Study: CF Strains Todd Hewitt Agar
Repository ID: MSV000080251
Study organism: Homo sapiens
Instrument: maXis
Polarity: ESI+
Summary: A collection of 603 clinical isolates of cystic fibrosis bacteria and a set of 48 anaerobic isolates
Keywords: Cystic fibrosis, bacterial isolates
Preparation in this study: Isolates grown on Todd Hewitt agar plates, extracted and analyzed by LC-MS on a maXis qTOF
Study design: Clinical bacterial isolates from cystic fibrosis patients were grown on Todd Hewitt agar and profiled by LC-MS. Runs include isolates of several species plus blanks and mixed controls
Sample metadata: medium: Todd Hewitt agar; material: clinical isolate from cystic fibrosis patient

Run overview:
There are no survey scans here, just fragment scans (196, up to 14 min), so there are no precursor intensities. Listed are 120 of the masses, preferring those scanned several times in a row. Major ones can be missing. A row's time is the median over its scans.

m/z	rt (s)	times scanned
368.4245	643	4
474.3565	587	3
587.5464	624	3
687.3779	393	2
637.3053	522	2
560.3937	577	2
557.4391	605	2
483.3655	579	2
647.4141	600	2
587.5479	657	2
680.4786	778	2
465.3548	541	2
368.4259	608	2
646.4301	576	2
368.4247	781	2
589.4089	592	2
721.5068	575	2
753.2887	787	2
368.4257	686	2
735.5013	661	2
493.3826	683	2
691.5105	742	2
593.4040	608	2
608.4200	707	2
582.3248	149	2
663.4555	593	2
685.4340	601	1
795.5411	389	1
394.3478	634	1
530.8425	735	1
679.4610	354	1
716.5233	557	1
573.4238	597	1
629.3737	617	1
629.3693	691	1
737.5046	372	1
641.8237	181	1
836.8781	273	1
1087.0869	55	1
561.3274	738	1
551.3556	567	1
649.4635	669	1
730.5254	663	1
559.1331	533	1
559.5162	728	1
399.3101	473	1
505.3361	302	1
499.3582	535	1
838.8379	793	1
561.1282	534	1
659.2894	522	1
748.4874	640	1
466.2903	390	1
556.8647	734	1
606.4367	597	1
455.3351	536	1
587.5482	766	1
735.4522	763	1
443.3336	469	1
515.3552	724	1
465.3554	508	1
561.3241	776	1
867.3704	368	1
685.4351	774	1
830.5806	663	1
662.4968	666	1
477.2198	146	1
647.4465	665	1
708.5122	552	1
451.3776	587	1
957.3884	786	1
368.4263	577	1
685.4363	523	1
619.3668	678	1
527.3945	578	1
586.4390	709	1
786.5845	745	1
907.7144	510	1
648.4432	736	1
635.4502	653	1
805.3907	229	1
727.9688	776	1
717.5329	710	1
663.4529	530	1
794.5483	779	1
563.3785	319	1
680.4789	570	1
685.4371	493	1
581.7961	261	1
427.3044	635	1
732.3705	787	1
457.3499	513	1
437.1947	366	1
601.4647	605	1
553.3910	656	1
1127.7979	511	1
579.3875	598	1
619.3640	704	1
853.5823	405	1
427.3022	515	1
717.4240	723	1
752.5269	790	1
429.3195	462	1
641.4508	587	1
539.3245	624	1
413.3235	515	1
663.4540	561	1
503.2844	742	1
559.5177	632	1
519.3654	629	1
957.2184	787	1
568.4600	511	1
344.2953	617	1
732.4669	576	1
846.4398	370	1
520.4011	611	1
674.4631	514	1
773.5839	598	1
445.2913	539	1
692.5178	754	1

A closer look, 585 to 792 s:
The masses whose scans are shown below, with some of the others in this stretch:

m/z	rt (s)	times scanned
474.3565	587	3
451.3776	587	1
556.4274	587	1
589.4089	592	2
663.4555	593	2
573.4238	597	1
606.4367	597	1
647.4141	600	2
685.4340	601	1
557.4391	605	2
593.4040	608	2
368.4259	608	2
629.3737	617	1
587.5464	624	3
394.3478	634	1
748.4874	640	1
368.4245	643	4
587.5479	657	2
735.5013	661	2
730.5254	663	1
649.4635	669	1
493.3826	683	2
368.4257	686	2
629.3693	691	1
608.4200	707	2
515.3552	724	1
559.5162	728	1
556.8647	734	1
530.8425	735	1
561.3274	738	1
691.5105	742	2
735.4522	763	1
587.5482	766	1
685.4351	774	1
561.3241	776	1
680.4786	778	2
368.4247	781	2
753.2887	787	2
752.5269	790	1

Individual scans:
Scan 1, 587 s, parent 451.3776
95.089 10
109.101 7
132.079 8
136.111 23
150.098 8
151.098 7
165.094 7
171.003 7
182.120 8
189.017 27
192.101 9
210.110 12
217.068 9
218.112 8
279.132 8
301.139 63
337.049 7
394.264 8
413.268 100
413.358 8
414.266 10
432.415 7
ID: Fragments with one fitting formula: 136.111 C9H14N+, 109.101 C8H13+.

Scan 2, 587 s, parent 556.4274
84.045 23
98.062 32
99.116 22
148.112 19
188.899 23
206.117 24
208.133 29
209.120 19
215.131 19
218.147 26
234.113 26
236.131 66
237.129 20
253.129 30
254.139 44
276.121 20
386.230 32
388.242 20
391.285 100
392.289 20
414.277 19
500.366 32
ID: Precursor loses C4H8 to 500.366. Fragments with one fitting formula: 148.112 C10H14N+, 99.116 C7H15+, 84.045 C4H6NO+.

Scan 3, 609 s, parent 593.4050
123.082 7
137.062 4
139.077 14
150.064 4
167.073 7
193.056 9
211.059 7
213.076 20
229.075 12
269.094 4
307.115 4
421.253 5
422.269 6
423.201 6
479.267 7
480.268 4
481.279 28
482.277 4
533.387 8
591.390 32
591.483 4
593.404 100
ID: Best ion formula, uncertain: C32H58NaO8+. A better scan would help confirm this.

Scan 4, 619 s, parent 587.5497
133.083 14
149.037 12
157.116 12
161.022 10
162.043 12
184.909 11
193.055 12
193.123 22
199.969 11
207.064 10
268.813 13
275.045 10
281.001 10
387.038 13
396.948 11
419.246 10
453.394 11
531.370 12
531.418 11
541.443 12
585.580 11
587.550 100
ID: Best ion formula, uncertain: C36H72N2NaO2+. This ion alone may not settle the call.

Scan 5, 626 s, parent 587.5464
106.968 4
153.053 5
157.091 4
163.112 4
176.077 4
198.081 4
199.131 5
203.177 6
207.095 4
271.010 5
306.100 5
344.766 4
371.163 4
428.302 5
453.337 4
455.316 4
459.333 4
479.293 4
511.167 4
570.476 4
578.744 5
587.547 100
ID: Best ion formula, uncertain: C36H72N2NaO2+. This ion alone may not settle the call.

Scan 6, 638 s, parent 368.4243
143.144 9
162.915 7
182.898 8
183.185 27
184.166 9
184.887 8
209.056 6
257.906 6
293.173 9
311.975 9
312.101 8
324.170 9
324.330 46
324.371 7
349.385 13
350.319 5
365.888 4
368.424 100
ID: Best ion formula, uncertain: C25H54N+. A better scan would help confirm this.

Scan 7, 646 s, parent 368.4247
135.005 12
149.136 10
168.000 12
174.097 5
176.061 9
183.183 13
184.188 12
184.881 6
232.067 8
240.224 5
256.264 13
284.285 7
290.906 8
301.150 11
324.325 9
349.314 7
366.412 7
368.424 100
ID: Best ion formula, uncertain: C25H54N+. A better scan would help confirm this.

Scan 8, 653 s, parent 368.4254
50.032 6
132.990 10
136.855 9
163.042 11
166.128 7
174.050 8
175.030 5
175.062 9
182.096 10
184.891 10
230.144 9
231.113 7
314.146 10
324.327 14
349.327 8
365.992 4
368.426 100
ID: Best ion formula, uncertain: C25H54N+. A better scan would help confirm this.

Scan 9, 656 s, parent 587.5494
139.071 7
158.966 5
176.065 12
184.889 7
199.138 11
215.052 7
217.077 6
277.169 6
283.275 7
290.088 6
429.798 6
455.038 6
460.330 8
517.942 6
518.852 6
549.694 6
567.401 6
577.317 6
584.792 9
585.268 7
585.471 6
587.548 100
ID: Best ion formula, uncertain: C36H72N2NaO2+. This ion alone may not settle the call.

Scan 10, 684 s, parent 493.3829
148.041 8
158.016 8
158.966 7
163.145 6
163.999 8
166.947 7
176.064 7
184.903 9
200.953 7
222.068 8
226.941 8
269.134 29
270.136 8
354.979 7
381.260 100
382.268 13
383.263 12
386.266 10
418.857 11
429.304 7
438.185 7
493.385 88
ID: C28H54NaO5+; most likely C28H54O5 as [M+Na]+. No structure assigned. A better scan would help confirm this.
Assigned peaks:
493.385: precursor
381.260: C20H38NaO5+ (C8H16 lost)
269.134: C12H22NaO5+
Possible structures for C28H54O5 [M+Na]+ (probability):
2-ethylhexyl 6-[6-(2-ethylhexoxy)-6-oxohexoxy]hexanoate, CCCCC(CC)COC(=O)CCCCCOCCCCCC(=O)OCC(CC)CCCC, p=15%
other, p=85%

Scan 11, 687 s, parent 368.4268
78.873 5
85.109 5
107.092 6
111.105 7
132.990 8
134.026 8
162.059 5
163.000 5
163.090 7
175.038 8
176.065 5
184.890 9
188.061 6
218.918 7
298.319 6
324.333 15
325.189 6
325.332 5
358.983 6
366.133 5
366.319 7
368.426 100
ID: Best ion formula, uncertain: C25H54N+. A better scan would help confirm this.

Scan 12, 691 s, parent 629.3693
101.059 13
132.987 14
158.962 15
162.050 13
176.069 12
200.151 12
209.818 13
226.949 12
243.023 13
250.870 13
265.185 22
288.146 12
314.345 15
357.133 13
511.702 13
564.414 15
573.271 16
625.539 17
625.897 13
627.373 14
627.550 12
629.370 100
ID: Best ion formula, uncertain: C37H49N4O5+.

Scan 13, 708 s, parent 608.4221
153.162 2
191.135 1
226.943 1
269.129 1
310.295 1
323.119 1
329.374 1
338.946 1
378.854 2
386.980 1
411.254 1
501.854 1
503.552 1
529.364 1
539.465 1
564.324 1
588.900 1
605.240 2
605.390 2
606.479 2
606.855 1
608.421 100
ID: Best ion formula, uncertain: C36H60NNaO3P+. This ion alone may not settle the call.

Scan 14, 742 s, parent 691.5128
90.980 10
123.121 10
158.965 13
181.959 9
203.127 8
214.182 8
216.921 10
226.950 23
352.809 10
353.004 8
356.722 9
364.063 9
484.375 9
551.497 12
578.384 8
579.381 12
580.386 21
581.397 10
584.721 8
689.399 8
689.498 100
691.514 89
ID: Best ion formula, uncertain: C39H72NaO8+. This ion alone may not settle the call.

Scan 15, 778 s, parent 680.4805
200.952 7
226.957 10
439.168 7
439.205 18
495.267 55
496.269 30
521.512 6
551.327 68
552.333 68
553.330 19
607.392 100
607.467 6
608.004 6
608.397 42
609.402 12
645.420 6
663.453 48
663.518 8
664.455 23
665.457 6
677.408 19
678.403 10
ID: Likely Tris(2,4-di-tert-butylphenyl)phosphate, CC(C)(C)c1ccc(OP(=O)(Oc2ccc(C(C)(C)C)cc2C(C)(C)C)Oc2ccc(C(C)(C)C)cc2C(C)(C)C)c(C(C)(C)C)c1 or a close isomer (C42H63O4P, [M+NH4]+). Likely class: Organic phosphoric acids and derivatives.
Assigned peaks:
663.453: C42H64O4P+ (NH3 lost)
607.392: C38H56O4P+ (C4H11N lost)
551.327: C34H48O4P+ (C8H19N lost)
495.267: C30H40O4P+ (C12H27N lost)
439.205: C26H32O4P+
Possible structures for C42H63O4P [M+NH4]+ (probability):
Tris(2,4-di-tert-butylphenyl)phosphate, CC(C)(C)c1ccc(OP(=O)(Oc2ccc(C(C)(C)C)cc2C(C)(C)C)Oc2ccc(C(C)(C)C)cc2C(C)(C)C)c(C(C)(C)C)c1, p=39%
other, p=61%

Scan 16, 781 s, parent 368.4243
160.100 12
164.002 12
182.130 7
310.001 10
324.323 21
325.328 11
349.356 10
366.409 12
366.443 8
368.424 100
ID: Best ion formula, uncertain: C25H54N+.

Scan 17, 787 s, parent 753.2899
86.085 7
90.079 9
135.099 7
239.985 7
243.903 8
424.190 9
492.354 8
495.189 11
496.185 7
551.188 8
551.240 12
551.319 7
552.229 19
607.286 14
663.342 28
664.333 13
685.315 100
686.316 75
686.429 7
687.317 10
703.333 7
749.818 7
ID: Ranked ion formulas (unconfirmed): C39H50ClN4O5S2+, score 0.09.

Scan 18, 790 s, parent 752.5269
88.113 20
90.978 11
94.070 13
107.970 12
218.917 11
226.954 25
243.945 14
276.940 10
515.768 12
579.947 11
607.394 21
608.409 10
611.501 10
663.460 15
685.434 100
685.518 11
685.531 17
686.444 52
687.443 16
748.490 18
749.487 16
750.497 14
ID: Best ion formula, uncertain: C40H76NNaO8P+. This ion alone may not settle the call. Some main peaks are unassigned, so the spectrum may be mixed.

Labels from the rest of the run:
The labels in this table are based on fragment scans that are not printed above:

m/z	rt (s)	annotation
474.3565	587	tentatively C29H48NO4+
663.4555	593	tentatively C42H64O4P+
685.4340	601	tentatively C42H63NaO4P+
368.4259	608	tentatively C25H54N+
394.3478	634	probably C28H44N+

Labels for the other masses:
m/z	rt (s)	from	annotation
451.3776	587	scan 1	unknown
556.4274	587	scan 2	unknown
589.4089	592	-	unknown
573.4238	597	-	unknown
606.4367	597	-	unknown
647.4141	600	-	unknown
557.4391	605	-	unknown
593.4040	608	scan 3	tentatively C32H58NaO8+
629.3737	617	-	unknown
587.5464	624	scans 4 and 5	tentatively C36H72N2NaO2+
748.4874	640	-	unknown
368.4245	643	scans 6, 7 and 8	tentatively C25H54N+
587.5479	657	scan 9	tentatively C36H72N2NaO2+
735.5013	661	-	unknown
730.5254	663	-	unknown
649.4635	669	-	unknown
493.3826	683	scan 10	probably C28H54O5 [M+Na]+
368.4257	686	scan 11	tentatively C25H54N+
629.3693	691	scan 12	tentatively C37H49N4O5+
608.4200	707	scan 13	tentatively C36H60NNaO3P+
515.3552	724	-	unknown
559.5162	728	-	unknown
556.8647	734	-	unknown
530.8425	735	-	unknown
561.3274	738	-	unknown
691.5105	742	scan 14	tentatively C39H72NaO8+
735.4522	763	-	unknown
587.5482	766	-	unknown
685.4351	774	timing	probably [M+Na]+ of the molecule that gives 680.4786 (likely Tris(2,4-di-tert-butylphenyl)phosphate or an isomer), usually a lab contaminant
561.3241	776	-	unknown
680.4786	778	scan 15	likely Tris(2,4-di-tert-butylphenyl)phosphate or an isomer, C42H63O4P [M+NH4]+, usually a lab contaminant
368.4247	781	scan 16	tentatively C25H54N+
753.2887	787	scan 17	unknown
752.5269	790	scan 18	tentatively C40H76NNaO8P+ (the spectrum may be mixed)

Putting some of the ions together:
- At 778 s, 2 masses probably come from one molecule, likely Tris(2,4-di-tert-butylphenyl)phosphate or an isomer (C42H63O4P), usually a lab contaminant: 680.4786 [M+NH4]+ and 685.4351 [M+Na]+.